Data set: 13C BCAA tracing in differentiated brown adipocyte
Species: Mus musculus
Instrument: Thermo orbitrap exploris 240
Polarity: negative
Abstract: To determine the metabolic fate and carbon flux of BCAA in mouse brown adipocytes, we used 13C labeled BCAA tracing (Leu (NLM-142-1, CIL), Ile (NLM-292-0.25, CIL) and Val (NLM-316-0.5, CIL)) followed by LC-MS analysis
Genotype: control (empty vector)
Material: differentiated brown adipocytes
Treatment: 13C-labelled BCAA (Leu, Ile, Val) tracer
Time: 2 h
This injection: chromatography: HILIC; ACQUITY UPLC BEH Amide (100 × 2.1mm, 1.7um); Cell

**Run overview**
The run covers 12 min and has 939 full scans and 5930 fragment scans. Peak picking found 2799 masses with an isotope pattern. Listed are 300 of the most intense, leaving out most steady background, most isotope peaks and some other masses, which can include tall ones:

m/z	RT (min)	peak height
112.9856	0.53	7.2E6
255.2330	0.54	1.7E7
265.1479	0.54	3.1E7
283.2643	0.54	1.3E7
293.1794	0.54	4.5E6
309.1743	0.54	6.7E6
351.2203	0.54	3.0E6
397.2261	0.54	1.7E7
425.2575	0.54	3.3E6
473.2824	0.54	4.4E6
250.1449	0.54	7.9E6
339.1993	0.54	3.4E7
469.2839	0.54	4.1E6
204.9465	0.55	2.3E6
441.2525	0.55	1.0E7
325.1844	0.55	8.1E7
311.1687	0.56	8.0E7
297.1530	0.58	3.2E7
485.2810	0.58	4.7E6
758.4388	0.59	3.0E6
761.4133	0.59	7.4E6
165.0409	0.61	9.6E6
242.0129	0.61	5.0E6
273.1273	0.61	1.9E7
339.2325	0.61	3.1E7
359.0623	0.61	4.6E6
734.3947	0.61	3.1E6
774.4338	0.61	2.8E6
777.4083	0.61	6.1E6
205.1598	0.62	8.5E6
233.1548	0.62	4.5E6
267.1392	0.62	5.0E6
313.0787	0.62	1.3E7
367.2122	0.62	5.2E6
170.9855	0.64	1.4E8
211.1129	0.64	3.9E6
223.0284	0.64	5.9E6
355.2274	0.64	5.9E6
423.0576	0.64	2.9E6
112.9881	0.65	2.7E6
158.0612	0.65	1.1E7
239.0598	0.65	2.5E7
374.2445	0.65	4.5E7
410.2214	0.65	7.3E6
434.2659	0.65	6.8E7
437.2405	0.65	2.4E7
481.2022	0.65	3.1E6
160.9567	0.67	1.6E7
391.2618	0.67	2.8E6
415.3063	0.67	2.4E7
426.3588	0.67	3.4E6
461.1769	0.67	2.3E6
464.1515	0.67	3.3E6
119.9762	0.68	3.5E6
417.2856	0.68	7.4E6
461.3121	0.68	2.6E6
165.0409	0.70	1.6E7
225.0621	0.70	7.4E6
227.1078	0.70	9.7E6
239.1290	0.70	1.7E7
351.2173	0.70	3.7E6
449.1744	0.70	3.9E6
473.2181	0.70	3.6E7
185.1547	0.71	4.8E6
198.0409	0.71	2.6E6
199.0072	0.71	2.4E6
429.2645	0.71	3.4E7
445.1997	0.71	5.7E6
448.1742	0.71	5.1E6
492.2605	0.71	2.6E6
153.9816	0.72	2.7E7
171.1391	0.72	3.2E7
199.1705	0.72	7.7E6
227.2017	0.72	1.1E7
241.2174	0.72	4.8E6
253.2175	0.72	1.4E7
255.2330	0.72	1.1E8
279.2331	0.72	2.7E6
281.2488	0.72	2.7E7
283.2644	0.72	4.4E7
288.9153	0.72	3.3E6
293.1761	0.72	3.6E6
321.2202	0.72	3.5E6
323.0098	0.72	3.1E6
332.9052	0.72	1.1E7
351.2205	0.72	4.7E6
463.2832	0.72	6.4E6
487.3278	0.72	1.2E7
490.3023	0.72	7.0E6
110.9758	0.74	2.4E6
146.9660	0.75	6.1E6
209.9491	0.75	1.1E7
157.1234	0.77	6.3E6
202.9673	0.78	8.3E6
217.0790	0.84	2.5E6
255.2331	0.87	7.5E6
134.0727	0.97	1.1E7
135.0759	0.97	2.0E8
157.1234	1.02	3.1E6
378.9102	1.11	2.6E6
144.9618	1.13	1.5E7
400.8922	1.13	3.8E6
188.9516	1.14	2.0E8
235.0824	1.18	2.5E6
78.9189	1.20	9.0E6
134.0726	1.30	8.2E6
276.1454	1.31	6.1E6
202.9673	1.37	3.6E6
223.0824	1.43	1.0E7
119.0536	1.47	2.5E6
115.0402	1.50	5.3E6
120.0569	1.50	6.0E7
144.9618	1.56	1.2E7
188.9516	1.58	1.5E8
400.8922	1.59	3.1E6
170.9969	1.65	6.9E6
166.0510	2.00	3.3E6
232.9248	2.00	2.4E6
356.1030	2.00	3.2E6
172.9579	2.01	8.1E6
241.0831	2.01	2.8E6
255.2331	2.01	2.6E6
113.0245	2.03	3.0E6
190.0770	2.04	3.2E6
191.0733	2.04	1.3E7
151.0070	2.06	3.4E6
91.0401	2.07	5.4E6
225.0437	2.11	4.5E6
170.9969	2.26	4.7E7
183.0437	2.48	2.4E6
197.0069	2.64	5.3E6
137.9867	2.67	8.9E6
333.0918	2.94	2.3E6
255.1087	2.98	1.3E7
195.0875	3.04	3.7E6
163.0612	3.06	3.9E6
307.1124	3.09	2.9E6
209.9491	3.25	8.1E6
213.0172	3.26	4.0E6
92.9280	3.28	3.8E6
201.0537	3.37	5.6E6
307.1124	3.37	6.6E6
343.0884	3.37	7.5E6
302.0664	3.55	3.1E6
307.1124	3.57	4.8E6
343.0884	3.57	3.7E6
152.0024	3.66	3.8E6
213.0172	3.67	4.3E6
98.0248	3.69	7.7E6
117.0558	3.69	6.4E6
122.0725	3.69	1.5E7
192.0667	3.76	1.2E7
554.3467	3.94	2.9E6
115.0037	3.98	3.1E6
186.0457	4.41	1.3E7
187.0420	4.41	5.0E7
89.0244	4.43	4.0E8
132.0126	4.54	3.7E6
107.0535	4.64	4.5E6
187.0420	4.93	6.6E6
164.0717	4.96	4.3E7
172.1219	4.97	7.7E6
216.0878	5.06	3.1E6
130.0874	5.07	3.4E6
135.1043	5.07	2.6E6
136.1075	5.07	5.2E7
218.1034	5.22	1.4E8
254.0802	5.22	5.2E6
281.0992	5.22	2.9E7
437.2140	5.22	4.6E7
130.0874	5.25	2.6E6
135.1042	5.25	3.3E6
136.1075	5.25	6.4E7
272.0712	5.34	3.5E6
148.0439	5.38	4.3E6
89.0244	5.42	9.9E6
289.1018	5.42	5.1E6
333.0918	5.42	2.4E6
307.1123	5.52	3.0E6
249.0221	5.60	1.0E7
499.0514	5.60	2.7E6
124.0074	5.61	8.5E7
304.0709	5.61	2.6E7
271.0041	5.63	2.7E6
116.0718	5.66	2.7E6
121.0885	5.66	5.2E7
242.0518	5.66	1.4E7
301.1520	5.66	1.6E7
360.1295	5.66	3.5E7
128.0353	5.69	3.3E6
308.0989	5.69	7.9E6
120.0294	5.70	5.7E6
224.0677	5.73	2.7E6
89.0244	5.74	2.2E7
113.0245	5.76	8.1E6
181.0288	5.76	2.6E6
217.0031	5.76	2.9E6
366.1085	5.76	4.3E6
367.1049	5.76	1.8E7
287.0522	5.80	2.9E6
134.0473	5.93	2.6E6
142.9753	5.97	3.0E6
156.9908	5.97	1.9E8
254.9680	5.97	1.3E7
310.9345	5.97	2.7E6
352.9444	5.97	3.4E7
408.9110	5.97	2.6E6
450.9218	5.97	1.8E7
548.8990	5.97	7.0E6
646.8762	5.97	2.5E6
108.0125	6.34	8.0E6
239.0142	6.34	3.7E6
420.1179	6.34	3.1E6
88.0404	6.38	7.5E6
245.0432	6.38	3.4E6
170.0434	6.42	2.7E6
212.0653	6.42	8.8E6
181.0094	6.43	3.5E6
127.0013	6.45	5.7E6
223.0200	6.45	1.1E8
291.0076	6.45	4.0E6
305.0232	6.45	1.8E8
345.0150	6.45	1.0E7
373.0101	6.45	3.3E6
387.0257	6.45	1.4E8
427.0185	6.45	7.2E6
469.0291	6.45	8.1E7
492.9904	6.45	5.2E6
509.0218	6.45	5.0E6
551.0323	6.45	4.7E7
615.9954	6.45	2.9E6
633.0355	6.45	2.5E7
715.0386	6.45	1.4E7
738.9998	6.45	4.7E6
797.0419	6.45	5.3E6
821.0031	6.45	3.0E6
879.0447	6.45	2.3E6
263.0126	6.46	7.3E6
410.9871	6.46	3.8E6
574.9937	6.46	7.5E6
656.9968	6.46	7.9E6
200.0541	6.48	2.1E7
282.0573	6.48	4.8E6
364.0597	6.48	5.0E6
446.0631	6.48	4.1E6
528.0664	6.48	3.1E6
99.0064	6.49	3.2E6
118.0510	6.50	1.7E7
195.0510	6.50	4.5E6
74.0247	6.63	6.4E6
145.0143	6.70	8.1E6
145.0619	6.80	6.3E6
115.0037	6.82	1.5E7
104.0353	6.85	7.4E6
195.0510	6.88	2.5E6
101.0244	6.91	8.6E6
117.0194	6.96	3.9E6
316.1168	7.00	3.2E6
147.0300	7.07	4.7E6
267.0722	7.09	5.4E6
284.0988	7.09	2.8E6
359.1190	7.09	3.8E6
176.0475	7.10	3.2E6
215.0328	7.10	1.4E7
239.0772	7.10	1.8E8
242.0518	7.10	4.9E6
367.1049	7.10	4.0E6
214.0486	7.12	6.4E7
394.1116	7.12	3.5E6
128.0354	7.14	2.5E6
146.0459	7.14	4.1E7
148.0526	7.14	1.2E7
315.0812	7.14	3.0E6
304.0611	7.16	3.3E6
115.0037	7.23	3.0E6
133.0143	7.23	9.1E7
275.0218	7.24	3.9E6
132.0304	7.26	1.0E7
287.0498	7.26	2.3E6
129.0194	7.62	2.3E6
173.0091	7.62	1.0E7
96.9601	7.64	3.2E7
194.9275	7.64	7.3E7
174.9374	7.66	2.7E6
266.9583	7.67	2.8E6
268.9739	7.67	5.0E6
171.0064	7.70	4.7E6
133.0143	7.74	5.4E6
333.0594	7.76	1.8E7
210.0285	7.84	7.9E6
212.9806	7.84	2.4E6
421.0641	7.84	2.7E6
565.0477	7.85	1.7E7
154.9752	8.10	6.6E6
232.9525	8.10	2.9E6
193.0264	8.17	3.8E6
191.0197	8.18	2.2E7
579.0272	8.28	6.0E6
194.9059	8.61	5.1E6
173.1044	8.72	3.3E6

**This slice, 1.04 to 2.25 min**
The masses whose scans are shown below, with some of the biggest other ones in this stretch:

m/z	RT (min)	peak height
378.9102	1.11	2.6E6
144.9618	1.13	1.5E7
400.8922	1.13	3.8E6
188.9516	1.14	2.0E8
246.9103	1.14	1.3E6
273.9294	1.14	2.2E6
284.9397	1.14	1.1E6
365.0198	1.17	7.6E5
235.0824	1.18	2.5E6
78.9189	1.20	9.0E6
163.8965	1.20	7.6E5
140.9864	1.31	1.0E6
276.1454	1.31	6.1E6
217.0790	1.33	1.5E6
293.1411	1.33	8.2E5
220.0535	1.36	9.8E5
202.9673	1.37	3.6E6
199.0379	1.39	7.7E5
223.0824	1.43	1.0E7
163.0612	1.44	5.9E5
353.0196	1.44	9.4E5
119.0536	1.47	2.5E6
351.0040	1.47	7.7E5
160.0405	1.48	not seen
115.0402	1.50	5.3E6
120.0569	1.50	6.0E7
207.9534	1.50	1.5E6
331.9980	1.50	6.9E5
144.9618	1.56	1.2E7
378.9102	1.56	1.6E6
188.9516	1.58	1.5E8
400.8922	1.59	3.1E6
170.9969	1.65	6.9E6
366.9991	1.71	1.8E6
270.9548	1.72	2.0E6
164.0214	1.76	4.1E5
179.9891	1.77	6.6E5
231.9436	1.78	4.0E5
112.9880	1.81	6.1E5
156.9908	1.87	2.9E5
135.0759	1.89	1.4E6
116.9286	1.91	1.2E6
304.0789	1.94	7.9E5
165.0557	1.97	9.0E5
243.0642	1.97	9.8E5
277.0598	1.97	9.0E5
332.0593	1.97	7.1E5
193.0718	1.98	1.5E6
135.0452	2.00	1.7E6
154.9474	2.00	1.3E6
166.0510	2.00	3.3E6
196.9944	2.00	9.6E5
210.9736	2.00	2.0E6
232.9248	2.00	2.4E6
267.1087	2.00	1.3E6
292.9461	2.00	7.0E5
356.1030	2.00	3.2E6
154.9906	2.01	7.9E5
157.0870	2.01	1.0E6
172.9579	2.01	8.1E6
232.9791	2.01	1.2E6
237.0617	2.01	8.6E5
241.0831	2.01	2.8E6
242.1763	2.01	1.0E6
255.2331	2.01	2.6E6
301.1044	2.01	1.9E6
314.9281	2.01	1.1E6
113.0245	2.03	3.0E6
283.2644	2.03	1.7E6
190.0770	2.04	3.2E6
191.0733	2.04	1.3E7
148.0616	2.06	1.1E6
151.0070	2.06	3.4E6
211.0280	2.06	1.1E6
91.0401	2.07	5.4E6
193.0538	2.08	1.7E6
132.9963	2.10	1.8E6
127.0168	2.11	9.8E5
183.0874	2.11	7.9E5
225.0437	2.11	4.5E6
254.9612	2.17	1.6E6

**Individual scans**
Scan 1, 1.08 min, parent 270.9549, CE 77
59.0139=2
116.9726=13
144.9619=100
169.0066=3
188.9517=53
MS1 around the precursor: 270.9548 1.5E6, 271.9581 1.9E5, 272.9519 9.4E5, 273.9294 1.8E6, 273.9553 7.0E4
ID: Likely inorganic or metal-containing ion. Estimated probability 0.80.

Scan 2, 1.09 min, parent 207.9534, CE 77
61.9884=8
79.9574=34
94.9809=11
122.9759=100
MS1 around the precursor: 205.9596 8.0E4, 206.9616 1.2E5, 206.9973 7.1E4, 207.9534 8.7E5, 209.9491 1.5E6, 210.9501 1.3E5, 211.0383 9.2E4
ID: Likely inorganic or metal-containing ion. Estimated probability 0.80.

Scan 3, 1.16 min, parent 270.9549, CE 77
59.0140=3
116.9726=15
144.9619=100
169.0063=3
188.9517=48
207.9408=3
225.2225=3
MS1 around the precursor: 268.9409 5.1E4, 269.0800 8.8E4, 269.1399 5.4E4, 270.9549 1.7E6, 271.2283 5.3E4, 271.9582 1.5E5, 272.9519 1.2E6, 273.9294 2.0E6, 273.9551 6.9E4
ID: Ion C9H6Cl2NaO4-, likely [M-H+HCOONa]- of C8H6Cl2O2; structure open. This ion alone may not settle the call. Estimated probability 0.83.
Peak assignments:
m/z 188.9517 C7H3Cl2O2- loss of C2H3NaO2
m/z 144.9619 C6H3Cl2-
m/z 116.9726 C2H3ClNaO2-

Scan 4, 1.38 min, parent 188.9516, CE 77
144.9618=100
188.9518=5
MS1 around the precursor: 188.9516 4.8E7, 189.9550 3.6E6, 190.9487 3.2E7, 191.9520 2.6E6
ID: Ion C7H3Cl2O2-, likely [M-H]- of C7H4Cl2O2; structure open. Estimated probability 0.92. Class: Benzene and substituted derivatives. This scan alone may not settle the call.
Peak assignments:
m/z 188.9518 precursor
m/z 144.9618 C6H3Cl2- loss of CO2
Structure candidates for C7H4Cl2O2 [M-H]-, most likely first:
37% 2,4-Dichlorobenzoic acid, O=C(O)c1ccc(Cl)cc1Cl
14% 3,4-dichlorobenzoic acid, O=C(O)c1ccc(Cl)c(Cl)c1
12% 2,5-dichlorobenzoic acid, O=C(O)c1cc(Cl)ccc1Cl
37% other

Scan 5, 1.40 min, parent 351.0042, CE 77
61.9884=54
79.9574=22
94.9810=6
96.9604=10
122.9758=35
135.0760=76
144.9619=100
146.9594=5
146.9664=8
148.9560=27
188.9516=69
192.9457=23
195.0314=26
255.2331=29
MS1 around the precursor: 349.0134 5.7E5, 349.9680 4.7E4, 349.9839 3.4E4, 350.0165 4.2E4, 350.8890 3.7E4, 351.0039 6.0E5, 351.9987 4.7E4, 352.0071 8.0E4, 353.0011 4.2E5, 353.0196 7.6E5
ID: Best ion formula, uncertain: C13H13Cl2O7-.

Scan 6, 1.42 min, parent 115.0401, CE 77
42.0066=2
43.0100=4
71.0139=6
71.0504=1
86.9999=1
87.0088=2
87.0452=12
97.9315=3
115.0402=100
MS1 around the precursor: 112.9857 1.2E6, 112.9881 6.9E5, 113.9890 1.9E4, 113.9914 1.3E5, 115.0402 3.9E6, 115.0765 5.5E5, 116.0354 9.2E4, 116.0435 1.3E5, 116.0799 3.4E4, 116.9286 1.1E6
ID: [M-H]- of C5H8O3; best candidate, uncertain: 2-Oxopentanoic acid, CCCC(=O)C(=O)O. Estimated probability 0.50.
Peak assignments:
m/z 115.0402 precursor
m/z 87.0452 C4H7O2- loss of CO
m/z 87.0088 C3H3O3- loss of C2H4
m/z 71.0504 C4H7O- loss of CO2
m/z 71.0139 C3H3O2- loss of C2H4O
Structure candidates for C5H8O3 [M-H]-, most likely first:
50% 2-Oxopentanoic acid, CCCC(=O)C(=O)O
8% alpha-Ketoisovaleric acid, CC(C)C(=O)C(=O)O
42% other

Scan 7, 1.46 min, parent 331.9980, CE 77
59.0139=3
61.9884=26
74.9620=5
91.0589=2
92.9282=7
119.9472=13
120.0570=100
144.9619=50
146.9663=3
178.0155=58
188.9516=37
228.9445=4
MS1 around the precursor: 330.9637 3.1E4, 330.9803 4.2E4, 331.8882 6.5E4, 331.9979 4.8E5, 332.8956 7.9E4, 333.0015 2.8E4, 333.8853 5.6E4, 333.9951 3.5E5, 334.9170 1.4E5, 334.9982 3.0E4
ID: Likely metal adduct ion. Estimated probability 0.51.

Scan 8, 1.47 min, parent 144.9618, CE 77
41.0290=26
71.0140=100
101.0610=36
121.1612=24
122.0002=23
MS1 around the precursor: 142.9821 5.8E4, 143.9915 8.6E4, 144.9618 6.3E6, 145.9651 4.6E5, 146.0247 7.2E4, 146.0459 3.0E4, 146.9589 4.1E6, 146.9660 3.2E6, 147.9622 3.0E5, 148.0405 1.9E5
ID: Elutes with scan 4, which has this ion among its fragments, so it may be a piece formed before the scan. Going by this scan only: The ion is C6H3Cl2-. Possibly formed in the source. Some main peaks are unassigned, so the spectrum may be mixed.

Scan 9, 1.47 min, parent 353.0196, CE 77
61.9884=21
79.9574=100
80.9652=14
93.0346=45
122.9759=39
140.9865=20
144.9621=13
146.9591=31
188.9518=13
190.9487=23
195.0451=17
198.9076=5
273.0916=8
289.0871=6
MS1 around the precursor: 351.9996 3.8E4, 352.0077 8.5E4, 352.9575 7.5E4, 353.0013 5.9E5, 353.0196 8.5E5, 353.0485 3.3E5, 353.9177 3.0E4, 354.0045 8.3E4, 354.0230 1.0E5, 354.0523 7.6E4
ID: Candidate ion formulas, none certain: C12H9N4O7S-, score 0.24. Small ions: 93.0346 C6H5O-. Commonly read as 93.0346 (phenolate), though other structures fit. The spectrum may be mixed.

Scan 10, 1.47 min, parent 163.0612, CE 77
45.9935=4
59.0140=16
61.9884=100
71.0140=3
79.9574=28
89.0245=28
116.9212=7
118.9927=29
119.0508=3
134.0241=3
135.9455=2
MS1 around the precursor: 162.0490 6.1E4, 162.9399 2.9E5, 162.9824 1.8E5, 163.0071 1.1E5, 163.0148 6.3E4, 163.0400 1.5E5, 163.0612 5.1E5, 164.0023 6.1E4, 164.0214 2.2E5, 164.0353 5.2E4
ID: The ion is C6H11O5-. Some main peaks are unassigned, so the spectrum may be mixed. The spectrum may be mixed.

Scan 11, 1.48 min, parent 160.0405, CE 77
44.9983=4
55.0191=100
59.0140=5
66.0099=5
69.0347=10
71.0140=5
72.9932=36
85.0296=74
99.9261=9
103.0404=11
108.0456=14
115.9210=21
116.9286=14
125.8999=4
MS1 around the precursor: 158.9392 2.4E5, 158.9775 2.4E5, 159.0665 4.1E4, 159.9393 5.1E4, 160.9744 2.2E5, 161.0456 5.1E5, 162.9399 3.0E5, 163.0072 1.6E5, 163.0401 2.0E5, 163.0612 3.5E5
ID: Best ion formula, uncertain: C9H6NO2-.

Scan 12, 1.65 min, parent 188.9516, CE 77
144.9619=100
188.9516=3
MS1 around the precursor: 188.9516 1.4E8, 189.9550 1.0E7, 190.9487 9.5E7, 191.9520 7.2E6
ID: Ion C7H3Cl2O2-, likely [M-H]- of C7H4Cl2O2; structure open. This scan alone may not settle the call. Estimated probability 0.92.
Peak assignments:
m/z 188.9516 precursor
m/z 144.9619 C6H3Cl2- loss of CO2
Structure candidates for C7H4Cl2O2 [M-H]-, most likely first:
37% 2,4-Dichlorobenzoic acid, O=C(O)c1ccc(Cl)cc1Cl
11% 3,4-dichlorobenzoic acid, O=C(O)c1ccc(Cl)c(Cl)c1
10% 2,5-dichlorobenzoic acid, O=C(O)c1cc(Cl)ccc1Cl
42% other

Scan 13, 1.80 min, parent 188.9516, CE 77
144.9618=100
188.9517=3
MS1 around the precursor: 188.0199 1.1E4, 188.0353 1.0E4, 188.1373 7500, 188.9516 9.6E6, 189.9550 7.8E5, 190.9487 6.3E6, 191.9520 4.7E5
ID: Ion C7H3Cl2O2-, likely [M-H]- of C7H4Cl2O2; structure open. This scan alone may not settle the call. Estimated probability 0.92.
Peak assignments:
m/z 188.9517 precursor
m/z 144.9618 C6H3Cl2- loss of CO2
Structure candidates for C7H4Cl2O2 [M-H]-, most likely first:
37% 2,4-Dichlorobenzoic acid, O=C(O)c1ccc(Cl)cc1Cl
14% 3,4-dichlorobenzoic acid, O=C(O)c1ccc(Cl)c(Cl)c1
12% 2,5-dichlorobenzoic acid, O=C(O)c1cc(Cl)ccc1Cl
37% other

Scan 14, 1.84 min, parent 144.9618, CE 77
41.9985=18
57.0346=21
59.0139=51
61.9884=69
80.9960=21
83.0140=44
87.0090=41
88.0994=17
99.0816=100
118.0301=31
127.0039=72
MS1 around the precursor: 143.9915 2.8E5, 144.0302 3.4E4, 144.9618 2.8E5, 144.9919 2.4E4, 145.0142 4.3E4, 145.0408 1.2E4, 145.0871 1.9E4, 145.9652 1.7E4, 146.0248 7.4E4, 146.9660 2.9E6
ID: This mass peaks at the same time as that of scan 4, which has this ion among its fragments, so it may be a piece broken off in the ion source. From this scan alone: The ion is C6H3Cl2-. Possibly formed in the source. Some main peaks are unassigned, so the spectrum may be mixed.

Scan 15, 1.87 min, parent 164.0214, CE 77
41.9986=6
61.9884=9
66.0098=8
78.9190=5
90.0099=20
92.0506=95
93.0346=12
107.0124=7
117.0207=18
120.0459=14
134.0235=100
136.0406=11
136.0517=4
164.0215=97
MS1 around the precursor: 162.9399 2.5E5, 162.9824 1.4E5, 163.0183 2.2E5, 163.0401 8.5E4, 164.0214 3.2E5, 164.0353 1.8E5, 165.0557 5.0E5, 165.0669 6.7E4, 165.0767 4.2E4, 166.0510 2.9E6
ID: Not annotated.

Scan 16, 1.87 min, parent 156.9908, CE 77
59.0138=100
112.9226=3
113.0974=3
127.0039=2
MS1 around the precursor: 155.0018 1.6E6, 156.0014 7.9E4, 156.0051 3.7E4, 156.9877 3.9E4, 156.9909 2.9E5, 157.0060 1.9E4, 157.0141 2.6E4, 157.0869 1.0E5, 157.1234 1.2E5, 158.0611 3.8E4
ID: Mass differences fit H3PO4 to 59.0138. Small ions: 59.0138 C2H3O2-. The spectrum may be mixed.

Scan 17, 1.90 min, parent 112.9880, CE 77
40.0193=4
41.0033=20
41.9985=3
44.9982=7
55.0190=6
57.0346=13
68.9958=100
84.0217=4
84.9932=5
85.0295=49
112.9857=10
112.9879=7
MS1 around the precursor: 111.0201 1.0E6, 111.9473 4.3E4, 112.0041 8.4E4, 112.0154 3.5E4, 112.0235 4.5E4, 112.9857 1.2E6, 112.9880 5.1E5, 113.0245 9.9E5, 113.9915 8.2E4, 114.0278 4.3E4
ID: Best ion formula, uncertain: C4HO4-. The call may need more than this one scan. The spectrum may be mixed.

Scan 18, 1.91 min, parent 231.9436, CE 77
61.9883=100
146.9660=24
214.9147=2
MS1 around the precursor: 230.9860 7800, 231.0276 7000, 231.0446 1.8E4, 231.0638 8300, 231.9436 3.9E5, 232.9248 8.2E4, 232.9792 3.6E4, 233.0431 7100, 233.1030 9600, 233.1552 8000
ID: Likely inorganic or metal-containing ion. Estimated probability 0.80.

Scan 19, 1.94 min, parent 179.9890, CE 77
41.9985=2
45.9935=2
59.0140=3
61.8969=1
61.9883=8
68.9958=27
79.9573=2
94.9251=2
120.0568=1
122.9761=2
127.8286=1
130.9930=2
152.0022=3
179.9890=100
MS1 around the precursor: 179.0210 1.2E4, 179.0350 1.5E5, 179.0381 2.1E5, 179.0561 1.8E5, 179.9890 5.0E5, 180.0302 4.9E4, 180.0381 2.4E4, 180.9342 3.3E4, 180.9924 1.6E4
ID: Best ion formula, uncertain: C3F6NO-. This scan alone may not settle the call. Estimated probability 0.77.
Peak assignments:
m/z 179.9890 precursor
m/z 130.9930 C3F5- loss of FNO
m/z 68.9958 CF3-
m/z 41.9985 CNO-

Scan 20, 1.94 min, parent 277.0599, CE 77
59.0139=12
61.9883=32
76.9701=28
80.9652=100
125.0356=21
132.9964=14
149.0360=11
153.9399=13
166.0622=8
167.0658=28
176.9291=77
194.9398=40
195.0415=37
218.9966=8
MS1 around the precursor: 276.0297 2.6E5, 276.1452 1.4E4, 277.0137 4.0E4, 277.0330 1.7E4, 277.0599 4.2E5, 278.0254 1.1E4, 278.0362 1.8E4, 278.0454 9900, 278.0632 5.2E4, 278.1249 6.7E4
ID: The ion is C10H14ClN2O5-. This ion alone may not settle the call. Some main peaks are unassigned, so the spectrum may be mixed.

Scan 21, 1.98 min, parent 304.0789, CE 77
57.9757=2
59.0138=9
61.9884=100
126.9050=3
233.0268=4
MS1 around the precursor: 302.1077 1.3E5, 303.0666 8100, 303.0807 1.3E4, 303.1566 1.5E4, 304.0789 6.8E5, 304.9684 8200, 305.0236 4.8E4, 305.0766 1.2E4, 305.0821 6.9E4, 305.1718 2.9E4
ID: Candidate ion formulas, none certain: C10H14N3O8-, score 0.64. Small ions: 59.0138 C2H3O2-.

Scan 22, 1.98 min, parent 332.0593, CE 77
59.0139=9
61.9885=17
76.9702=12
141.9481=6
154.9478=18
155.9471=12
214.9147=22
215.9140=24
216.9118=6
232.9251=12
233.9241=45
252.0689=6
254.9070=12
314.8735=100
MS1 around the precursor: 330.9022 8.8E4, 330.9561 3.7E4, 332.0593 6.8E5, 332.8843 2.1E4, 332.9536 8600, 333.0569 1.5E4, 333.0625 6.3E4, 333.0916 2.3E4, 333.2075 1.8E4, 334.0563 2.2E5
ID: Likely inorganic or metal-containing ion. Estimated probability 0.80.

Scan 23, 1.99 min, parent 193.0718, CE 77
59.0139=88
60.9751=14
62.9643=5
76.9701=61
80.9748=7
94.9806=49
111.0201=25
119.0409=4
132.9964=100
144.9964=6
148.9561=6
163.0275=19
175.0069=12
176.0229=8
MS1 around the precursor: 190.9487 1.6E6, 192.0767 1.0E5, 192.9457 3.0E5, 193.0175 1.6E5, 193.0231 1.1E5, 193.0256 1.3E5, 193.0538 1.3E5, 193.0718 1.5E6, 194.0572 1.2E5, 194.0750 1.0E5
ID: The ion is C7H13O6-. This scan alone may not settle the call. Some main peaks are unassigned, so the spectrum may be mixed.

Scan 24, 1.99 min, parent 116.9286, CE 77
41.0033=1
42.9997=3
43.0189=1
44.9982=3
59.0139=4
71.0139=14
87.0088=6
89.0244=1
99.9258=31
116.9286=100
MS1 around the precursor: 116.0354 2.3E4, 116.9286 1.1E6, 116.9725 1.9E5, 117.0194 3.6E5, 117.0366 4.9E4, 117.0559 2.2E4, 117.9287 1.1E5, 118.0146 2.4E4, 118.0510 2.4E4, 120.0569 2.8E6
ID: No confident match or formula.

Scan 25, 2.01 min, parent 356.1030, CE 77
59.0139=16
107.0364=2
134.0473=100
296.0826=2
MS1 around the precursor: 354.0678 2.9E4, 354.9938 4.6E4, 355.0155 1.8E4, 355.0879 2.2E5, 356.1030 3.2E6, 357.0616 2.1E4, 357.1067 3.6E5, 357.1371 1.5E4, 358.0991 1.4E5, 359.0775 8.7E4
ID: Likely 5'-methylthioadenosine, CSCC1OC(n2cnc3c(N)ncnc32)C(O)C1O (C11H15N5O3S, [M+CH3COO]-). Estimated probability 0.81.
Peak assignments:
m/z 134.0473 C5H4N5- deprotonated adenine
m/z 59.0139 C2H3O2-
Structure candidates for C11H15N5O3S [M+CH3COO]-, most likely first:
81% 5'-methylthioadenosine, CSCC1OC(n2cnc3c(N)ncnc32)C(O)C1O
19% other

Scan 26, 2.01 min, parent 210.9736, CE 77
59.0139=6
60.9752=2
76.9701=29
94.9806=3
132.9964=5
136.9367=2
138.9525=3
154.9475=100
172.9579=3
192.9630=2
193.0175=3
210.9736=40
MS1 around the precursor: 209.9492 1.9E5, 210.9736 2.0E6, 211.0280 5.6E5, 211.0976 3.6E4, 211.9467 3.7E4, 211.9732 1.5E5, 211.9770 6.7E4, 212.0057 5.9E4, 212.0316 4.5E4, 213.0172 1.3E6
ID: Likely inorganic or metal-containing ion. Estimated probability 0.80.

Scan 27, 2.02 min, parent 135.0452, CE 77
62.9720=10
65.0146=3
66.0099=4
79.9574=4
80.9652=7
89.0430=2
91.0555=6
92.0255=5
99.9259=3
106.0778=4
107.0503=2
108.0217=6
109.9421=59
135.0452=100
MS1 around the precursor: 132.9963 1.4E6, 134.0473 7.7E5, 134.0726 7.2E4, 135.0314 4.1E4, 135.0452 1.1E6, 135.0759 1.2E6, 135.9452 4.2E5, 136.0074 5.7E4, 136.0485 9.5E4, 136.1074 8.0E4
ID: Ion C8H7O2-, likely [M-H]- of C8H8O2; structure open. The spectrum may be mixed.

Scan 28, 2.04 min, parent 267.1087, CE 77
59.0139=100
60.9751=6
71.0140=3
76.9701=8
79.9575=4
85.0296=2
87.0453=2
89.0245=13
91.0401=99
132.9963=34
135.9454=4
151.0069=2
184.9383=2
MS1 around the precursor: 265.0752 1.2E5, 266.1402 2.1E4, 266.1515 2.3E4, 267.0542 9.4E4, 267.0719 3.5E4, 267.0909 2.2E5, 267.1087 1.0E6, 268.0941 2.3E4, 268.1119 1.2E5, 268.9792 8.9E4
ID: Best ion formula, uncertain: C10H19O8-. Estimated probability 0.67.
Peak assignments:
m/z 91.0401 C3H7O3-
m/z 89.0245 C3H5O3-
m/z 59.0139 C2H3O2-

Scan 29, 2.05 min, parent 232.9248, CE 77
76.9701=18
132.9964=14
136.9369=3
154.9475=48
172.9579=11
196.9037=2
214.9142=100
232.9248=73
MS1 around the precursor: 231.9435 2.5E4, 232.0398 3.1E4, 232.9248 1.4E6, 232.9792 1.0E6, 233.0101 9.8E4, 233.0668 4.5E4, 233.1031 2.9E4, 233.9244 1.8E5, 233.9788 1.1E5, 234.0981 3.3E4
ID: Likely inorganic or metal-containing ion. Estimated probability 0.80.

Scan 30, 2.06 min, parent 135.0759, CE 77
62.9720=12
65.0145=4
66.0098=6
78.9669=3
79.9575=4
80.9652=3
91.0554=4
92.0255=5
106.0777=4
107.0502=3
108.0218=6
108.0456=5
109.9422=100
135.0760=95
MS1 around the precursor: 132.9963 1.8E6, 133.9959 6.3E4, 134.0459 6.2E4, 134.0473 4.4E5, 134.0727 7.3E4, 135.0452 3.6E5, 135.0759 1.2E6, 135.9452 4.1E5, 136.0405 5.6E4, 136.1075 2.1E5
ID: No confident match or formula.

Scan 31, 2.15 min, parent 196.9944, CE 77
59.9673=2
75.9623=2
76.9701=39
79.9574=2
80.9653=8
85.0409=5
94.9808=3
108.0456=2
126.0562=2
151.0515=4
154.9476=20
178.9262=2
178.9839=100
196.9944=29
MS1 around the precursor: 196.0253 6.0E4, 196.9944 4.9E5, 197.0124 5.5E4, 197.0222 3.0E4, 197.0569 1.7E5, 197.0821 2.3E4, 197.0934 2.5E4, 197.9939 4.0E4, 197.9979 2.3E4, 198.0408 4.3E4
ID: Likely inorganic or metal-containing ion. Estimated probability 0.80.

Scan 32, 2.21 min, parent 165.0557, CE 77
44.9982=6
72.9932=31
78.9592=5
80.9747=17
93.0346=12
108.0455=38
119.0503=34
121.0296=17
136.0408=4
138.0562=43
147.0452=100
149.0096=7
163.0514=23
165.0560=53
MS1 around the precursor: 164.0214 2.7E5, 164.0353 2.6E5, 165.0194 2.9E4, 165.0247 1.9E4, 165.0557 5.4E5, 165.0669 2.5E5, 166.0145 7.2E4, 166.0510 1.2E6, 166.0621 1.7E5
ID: The ion is C9H9O3-. This scan alone may not settle the call. Estimated probability 0.98.
Peak assignments:
m/z 147.0452 C9H7O2- loss of H2O
m/z 121.0296 C7H5O2- loss of C2H4O
m/z 119.0503 C8H7O- loss of CH2O2
m/z 93.0346 C6H5O- loss of C3H4O2
m/z 72.9932 C2HO3- loss of C7H8
m/z 44.9982 CHO2-

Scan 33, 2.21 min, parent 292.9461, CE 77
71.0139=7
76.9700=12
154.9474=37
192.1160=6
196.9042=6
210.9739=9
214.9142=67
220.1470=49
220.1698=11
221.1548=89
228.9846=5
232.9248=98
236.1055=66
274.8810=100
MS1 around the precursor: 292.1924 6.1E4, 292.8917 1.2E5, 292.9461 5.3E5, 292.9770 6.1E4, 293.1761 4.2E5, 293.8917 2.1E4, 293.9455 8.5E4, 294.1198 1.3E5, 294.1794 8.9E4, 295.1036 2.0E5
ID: Likely inorganic or metal-containing ion. Estimated probability 0.80. The spectrum may be mixed.

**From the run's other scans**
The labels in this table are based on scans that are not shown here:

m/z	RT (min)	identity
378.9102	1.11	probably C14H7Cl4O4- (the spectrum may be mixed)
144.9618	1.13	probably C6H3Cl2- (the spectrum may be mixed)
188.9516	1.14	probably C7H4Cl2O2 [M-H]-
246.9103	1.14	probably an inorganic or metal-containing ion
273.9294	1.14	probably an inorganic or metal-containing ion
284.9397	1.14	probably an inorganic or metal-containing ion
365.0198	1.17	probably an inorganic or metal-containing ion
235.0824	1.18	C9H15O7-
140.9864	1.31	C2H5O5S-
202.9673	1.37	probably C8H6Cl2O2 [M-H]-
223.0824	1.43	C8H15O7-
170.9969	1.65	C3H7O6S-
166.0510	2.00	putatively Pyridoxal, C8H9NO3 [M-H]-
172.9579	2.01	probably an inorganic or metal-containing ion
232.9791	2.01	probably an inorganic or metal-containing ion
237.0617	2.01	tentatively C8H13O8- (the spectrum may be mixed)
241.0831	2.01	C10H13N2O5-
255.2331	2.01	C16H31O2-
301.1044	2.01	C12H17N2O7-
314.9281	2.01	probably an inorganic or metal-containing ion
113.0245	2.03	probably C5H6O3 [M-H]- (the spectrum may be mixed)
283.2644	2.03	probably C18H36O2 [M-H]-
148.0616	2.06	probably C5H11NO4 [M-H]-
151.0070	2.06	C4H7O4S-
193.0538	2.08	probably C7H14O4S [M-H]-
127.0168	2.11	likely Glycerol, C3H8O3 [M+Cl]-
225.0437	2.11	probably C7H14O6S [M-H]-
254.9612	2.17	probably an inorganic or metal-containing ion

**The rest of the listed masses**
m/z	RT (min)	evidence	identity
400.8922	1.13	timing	probably [2M+Na-2H]- of the molecule that gives 188.9516 (C7H4Cl2O2)
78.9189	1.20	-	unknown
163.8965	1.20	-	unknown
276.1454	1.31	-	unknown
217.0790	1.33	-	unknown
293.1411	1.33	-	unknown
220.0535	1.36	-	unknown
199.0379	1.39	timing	probably [M+Cl]- of the molecule that gives 223.0824 (C6H12O5)
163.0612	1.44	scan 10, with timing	probably [M-H]- of the molecule that gives 223.0824 (C6H12O5)
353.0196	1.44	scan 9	unknown
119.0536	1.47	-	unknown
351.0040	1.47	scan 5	tentatively C13H13Cl2O7-
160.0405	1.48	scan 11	tentatively C9H6NO2- (not in the survey scan, so doubtful)
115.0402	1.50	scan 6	tentatively 2-Oxopentanoic acid, C5H8O3 [M-H]-
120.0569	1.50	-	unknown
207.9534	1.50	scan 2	probably an inorganic or metal-containing ion
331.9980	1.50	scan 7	probably a metal adduct ion
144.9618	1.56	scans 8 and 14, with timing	C6H3Cl2-, probably an in-source fragment of the molecule that gives 188.9516 (C7H4Cl2O2)
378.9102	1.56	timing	probably [2M-H]- of the molecule that gives 188.9516 (C7H4Cl2O2)
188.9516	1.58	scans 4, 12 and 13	probably C7H4Cl2O2 [M-H]-
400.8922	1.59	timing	probably [2M+Na-2H]- of the molecule that gives 188.9516 (C7H4Cl2O2)
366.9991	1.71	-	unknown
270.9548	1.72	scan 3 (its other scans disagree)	probably C8H6Cl2O2 [M-H+HCOONa]-
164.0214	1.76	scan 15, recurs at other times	unknown (perhaps background, or a peak's tail)
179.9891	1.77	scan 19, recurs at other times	tentatively C3F6NO- (perhaps background, or a peak's tail)
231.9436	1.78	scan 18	probably an inorganic or metal-containing ion
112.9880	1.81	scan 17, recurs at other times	tentatively C4HO4- (the spectrum may be mixed) (perhaps background, or a peak's tail)
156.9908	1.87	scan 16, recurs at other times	unknown (perhaps background, or a peak's tail)
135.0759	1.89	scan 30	unknown
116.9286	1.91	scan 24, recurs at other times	unknown (perhaps background, or a peak's tail)
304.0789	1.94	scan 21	unknown
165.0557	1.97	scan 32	probably C9H9O3-
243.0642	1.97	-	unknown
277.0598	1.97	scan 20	probably C10H14ClN2O5- (the spectrum may be mixed)
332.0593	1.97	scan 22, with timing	probably [M+Cl]- of the molecule that gives 356.1030 (likely 5'-methylthioadenosine)
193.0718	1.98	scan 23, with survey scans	probably an isotope peak of 191.0733, and not the ion that its scan alone suggests
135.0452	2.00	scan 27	probably C8H8O2 [M-H]- (the spectrum may be mixed)
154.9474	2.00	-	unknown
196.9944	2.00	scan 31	probably an inorganic or metal-containing ion
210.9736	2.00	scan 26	probably an inorganic or metal-containing ion
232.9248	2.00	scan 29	probably an inorganic or metal-containing ion
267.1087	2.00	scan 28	tentatively C10H19O8-
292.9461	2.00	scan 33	probably an inorganic or metal-containing ion
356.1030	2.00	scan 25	likely 5'-methylthioadenosine, C11H15N5O3S [M+CH3COO]-
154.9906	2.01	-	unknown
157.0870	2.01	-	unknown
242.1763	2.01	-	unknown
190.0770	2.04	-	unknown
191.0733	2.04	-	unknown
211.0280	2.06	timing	probably [M+CH3COO]- of the molecule that gives 151.0070 (C4H8O4S)
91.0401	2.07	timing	probably [M-H]- of the molecule that gives 127.0168 (likely Glycerol)
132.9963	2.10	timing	probably [M-H-H2O]- of the molecule that gives 151.0070 (C4H8O4S)
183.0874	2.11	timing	probably [2M-H]- of the molecule that gives 127.0168 (likely Glycerol)

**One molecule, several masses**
- At 1.14 min, 2 masses probably come from one molecule, C7H4Cl2O2: 188.9516 [M-H]- and 400.8922 [2M+Na-2H]-.
- At 1.43 min, 3 masses probably come from one molecule, C6H12O5: 223.0824 [M+CH3COO]-, 163.0612 [M-H]- and 199.0379 [M+Cl]-.
- At 1.58 min, 4 masses probably come from one molecule, C7H4Cl2O2: 188.9516 [M-H]-, 378.9102 [2M-H]-, 400.8922 [2M+Na-2H]- and 144.9618 fragment.
- At 2.00 min, 2 masses probably come from one molecule, likely 5'-methylthioadenosine (C11H15N5O3S): 356.1030 [M+CH3COO]- and 332.0593 [M+Cl]-.
- At 2.06 min, 3 masses probably come from one molecule, C4H8O4S: 151.0070 [M-H]-, 211.0280 [M+CH3COO]- and 132.9963 [M-H-H2O]-.
- At 2.11 min, 3 masses probably come from one molecule, likely Glycerol (C3H8O3): 127.0168 [M+Cl]-, 91.0401 [M-H]- and 183.0874 [2M-H]-.